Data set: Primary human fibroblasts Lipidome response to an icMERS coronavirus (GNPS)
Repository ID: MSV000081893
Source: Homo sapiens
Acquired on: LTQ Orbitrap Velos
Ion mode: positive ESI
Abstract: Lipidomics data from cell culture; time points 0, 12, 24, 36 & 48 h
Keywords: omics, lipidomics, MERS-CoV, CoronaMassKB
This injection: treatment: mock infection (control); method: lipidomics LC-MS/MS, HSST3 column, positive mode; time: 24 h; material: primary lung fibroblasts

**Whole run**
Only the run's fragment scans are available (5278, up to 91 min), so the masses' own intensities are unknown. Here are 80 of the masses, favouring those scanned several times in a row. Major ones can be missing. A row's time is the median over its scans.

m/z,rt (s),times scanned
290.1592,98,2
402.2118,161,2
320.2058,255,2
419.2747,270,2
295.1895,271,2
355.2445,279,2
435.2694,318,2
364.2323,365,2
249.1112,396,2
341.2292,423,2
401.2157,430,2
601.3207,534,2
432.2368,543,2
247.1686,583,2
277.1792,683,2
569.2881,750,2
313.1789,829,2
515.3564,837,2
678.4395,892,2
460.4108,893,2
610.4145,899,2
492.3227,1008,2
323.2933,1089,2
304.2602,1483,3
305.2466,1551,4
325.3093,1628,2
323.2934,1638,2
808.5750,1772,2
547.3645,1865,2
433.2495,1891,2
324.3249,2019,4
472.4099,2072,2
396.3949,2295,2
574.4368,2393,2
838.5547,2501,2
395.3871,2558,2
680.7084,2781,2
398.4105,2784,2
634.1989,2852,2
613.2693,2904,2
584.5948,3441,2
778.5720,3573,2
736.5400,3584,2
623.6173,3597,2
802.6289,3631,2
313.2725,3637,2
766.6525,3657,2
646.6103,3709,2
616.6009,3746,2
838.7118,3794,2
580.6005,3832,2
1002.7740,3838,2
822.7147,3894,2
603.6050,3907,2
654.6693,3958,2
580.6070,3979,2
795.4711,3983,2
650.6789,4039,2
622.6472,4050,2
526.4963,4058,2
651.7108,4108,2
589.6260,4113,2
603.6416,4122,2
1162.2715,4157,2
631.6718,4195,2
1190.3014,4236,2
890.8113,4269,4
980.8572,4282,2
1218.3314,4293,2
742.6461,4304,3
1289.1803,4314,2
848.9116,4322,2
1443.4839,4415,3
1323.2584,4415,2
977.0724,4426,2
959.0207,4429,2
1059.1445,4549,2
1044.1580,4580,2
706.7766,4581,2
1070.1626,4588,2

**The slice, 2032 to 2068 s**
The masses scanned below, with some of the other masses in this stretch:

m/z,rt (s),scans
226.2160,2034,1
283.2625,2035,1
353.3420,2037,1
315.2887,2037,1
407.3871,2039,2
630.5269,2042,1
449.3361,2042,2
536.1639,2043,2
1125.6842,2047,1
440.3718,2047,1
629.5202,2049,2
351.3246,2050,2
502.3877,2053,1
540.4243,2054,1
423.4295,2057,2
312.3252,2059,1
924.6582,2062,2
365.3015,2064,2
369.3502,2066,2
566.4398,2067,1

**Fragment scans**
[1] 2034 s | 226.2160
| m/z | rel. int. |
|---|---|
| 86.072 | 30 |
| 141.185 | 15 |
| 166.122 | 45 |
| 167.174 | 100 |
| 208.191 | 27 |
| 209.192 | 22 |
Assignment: Best ion formula, uncertain: C14H28NO+. This scan alone may not settle the call. Some main peaks are unassigned, so the spectrum may be mixed.

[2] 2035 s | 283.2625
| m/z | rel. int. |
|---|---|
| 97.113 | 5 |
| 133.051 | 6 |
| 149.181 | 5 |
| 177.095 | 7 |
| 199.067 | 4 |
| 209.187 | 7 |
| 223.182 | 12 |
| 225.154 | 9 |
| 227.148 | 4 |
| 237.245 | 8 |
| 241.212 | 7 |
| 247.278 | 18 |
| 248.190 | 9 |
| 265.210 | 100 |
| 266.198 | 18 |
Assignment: Best ion formula, uncertain: C18H35O2+. This scan alone may not settle the call. Some main peaks are unassigned, so the spectrum may be mixed.

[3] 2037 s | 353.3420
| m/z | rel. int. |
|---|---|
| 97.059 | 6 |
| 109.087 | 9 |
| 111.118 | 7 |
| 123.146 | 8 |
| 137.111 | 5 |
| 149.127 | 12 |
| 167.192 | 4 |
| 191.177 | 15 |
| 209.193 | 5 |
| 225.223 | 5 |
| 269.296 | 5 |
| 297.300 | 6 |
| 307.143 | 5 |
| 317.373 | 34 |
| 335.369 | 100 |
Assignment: Best ion formula, uncertain: C23H45O2+. This scan alone may not settle the call. Some main peaks are unassigned, so the spectrum may be mixed.

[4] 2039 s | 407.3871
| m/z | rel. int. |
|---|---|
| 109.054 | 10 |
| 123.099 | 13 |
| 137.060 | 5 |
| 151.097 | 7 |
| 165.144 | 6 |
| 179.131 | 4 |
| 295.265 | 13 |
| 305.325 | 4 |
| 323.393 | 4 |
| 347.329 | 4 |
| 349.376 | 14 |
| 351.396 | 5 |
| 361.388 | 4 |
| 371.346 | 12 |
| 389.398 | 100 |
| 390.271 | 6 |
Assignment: Composition C27H51O2+; not identified further. This scan alone may not settle the call. Some main peaks are unassigned, so the spectrum may be mixed.

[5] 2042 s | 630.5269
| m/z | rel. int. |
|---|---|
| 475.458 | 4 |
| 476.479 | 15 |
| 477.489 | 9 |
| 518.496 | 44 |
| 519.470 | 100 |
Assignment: Reads as inorganic or metal-containing ion. This scan alone may not settle the call.

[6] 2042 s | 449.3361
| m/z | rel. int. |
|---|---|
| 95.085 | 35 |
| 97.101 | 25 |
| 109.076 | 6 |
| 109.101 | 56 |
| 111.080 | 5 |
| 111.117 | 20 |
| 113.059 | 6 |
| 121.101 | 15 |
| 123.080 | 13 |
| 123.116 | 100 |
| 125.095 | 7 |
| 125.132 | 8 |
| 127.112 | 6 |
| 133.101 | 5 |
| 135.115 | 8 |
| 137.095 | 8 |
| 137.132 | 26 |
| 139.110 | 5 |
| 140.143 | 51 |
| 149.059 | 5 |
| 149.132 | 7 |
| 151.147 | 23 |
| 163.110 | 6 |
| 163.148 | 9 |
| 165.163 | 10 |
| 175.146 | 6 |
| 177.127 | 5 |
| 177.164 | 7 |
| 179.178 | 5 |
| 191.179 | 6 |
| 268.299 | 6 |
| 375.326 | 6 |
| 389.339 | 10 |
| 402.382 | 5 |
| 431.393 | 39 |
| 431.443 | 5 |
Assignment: Ranked ion formulas (unconfirmed): C26H45N2O4+, score 0.65. Top candidate: [M+H]+ of C26H44N2O4. If C26H45N2O4+: fragment formulas: 375.326 C25H43O2+, 268.299 C18H38N+, 191.179 C14H23+, 179.178 C13H23+, 177.164 C13H21+, 177.127 C12H17O+, 165.163 C12H21+, 163.148 C12H19+, 151.147 C11H19+, 149.132 C11H17+, 149.059 C9H9O2+, 140.143 C9H18N+, 137.132 C10H17+, 137.095 C9H13O+, 133.101 C10H13+, 125.132 C9H17+, 125.095 C8H13O+, 123.116 C9H15+, 123.080 C8H11O+, 121.101 C9H13+, 113.059 C6H9O2+, 111.117 C8H15+, 111.080 C7H11O+, 109.101 C8H13+, 109.076 C6H9N2+, 97.101 C7H13+, 95.085 C7H11+.

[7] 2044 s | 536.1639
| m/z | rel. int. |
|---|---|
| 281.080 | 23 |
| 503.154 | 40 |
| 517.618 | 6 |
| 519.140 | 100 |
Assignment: Reads as siloxane background ion. This scan alone may not settle the call.

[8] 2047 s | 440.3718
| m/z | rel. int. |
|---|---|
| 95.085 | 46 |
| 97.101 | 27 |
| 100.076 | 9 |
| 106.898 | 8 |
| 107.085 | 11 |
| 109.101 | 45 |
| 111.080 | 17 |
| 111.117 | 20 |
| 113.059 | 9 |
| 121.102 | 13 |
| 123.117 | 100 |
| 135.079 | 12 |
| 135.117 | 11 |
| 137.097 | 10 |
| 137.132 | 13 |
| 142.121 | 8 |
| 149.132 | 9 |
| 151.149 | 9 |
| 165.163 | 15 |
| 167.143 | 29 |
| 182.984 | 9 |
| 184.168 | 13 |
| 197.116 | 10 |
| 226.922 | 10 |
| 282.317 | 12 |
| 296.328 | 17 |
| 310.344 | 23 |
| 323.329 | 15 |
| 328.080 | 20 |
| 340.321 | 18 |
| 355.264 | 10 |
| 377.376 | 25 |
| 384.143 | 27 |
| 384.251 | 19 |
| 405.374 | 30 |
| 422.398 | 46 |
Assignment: Best ion formula, uncertain: C26H50NO4+.
Assigned peaks: 95.085 C7H11+; 97.101 C7H13+; 100.076 C5H10NO+; 107.085 C8H11+; 109.101 C8H13+; 111.080 C7H11O+; 111.117 C8H15+; 113.059 C6H9O2+; 121.102 C9H13+; 123.117 C9H15+; 135.079 C9H11O+; 135.117 C10H15+; 137.132 C10H17+; 149.132 C11H17+; 165.163 C12H21+; 167.143 C11H19O+; 184.168 C11H22NO+; 323.329 C22H43O+; 340.321 C21H42NO2+

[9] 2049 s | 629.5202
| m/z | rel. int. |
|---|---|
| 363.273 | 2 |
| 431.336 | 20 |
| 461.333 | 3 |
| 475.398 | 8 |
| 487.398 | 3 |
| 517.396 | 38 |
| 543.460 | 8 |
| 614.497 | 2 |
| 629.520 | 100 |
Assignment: Reads as inorganic or metal-containing ion. This scan alone may not settle the call.

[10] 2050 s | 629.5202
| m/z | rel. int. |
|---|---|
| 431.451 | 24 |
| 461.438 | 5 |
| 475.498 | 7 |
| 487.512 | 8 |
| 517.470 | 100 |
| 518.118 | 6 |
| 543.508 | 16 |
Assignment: Reads as inorganic or metal-containing ion. This scan alone may not settle the call.

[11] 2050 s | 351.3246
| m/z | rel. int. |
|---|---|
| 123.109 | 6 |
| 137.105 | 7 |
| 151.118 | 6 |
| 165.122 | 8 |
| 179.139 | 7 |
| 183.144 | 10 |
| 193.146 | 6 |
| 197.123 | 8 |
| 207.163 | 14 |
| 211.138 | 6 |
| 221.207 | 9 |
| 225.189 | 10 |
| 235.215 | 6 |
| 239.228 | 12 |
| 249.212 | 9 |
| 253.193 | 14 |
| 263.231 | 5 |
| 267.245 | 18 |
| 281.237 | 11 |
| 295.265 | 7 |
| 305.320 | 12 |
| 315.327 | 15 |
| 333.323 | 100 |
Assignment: Composition C23H43O2+; not identified further. This scan alone may not settle the call. Some main peaks are unassigned, so the spectrum may be mixed.

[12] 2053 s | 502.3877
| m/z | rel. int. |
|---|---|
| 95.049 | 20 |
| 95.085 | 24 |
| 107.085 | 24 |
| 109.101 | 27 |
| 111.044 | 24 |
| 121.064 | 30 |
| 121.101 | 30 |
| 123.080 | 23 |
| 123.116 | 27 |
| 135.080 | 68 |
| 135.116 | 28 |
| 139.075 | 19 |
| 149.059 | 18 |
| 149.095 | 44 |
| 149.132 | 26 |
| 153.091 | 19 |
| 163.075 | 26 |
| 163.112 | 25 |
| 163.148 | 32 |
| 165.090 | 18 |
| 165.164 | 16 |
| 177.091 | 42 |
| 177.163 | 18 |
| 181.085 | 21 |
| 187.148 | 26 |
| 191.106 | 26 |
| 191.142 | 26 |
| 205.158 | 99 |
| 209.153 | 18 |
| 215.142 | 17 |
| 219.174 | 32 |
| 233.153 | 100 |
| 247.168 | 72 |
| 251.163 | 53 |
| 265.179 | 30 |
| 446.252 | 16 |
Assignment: Ranked ion formulas (unconfirmed): C31H52NO4+, score 0.88. If C31H52NO4+: fragment formulas: 265.179 C16H25O3+, 251.163 C15H23O3+, 247.168 C16H23O2+, 233.153 C15H21O2+, 219.174 C15H23O+, 215.142 C15H19O+, 209.153 C13H21O2+, 205.158 C14H21O+, 191.142 C13H19O+, 191.106 C12H15O2+, 187.148 C14H19+, 181.085 C10H13O3+, 177.163 C13H21+, 177.091 C11H13O2+, 165.164 C12H21+, 165.090 C10H13O2+, 163.148 C12H19+, 163.112 C11H15O+, 163.075 C10H11O2+, 153.091 C9H13O2+, 149.132 C11H17+, 149.095 C10H13O+, 149.059 C9H9O2+, 139.075 C8H11O2+, 135.116 C10H15+, 135.080 C9H11O+, 123.116 C9H15+, 123.080 C8H11O+, 121.101 C9H13+, 121.064 C8H9O+, 111.044 C6H7O2+, 109.101 C8H13+, 107.085 C8H11+, 95.085 C7H11+, 95.049 C6H7O+.

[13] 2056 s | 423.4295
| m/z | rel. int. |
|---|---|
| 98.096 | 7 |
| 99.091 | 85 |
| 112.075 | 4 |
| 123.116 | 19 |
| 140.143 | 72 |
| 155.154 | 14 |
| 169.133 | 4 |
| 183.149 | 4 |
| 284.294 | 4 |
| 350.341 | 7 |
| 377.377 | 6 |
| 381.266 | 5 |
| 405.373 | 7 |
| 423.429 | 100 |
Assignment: C27H55N2O+; most likely C27H54N2O as [M+H]+. No structure assigned.
Assigned peaks: 98.096 C6H12N+; 99.091 C5H11N2+; 112.075 C6H10NO+; 123.116 C9H15+; 140.143 C9H18N+; 155.154 C9H19N2+; 169.133 C9H17N2O+; 183.149 C10H19N2O+; 284.294 C18H38NO+; 350.341 C23H44NO+; 377.377 C26H49O+; 423.429 precursor
Ranked candidates for C27H54N2O [M+H]+: N-(2,2,6,6-tetramethylpiperidin-4-yl)octadecanamide, CCCCCCCCCCCCCCCCCC(=O)NC1CC(C)(C)NC(C)(C)C1 0.46; something else 0.54

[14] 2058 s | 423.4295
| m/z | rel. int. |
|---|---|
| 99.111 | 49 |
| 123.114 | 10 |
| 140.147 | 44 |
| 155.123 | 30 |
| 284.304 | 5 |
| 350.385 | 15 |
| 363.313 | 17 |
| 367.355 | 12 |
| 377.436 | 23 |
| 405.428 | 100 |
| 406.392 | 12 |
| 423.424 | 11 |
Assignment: Best ion formula, uncertain: C27H55N2O+. This scan alone may not settle the call. Some main peaks are unassigned, so the spectrum may be mixed.

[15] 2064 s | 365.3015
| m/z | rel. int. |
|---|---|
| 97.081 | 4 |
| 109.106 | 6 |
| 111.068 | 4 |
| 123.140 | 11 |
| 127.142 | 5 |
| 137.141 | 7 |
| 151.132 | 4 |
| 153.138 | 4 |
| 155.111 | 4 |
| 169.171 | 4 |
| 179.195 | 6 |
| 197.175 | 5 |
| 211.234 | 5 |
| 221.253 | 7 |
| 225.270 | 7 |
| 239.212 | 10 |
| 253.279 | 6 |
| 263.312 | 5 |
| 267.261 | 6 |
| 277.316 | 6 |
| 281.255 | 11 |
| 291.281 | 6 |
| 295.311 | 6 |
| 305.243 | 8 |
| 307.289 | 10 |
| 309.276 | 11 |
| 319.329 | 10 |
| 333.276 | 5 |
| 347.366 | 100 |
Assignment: Composition C23H41O3+; not identified further. This scan alone may not settle the call. Some main peaks are unassigned, so the spectrum may be mixed.

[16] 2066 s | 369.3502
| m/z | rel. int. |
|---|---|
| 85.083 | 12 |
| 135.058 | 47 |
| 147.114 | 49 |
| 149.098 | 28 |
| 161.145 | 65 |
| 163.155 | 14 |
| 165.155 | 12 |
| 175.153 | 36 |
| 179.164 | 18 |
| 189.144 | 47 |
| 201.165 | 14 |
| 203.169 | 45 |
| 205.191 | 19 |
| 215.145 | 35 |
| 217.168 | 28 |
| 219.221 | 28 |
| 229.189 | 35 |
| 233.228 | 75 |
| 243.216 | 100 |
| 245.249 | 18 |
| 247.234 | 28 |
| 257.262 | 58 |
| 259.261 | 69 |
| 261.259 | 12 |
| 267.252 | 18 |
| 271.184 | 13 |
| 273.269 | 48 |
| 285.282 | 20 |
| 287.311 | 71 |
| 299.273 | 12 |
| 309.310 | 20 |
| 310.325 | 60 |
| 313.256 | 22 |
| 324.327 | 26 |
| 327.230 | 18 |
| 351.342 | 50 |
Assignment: Composition C27H45+; not identified further. This scan alone may not settle the call. Some main peaks are unassigned, so the spectrum may be mixed.

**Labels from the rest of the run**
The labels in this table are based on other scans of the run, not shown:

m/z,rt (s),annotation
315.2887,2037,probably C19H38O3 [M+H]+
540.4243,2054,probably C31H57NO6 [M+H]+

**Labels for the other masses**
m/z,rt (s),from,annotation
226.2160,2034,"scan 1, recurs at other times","tentatively C14H28NO+ (the spectrum may be mixed) (perhaps background, or a peak's tail)"
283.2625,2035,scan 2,tentatively C18H35O2+ (the spectrum may be mixed)
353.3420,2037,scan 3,tentatively C23H45O2+ (the spectrum may be mixed)
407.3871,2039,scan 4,probably C27H51O2+ (the spectrum may be mixed)
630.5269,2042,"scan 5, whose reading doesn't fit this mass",unlabelled
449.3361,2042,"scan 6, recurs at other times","unlabelled (perhaps background, or a peak's tail)"
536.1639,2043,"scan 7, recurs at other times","probably a siloxane background ion (perhaps background, or a peak's tail)"
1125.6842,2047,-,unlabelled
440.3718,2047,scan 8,tentatively C26H50NO4+
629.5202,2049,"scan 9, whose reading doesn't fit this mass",unlabelled
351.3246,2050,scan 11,probably C23H43O2+ (the spectrum may be mixed)
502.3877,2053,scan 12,unlabelled
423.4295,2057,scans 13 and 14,probably C27H54N2O [M+H]+
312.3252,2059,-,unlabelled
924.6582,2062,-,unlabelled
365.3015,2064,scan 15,probably C23H41O3+ (the spectrum may be mixed)
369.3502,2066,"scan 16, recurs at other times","probably C27H45+ (the spectrum may be mixed) (perhaps background, or a peak's tail)"
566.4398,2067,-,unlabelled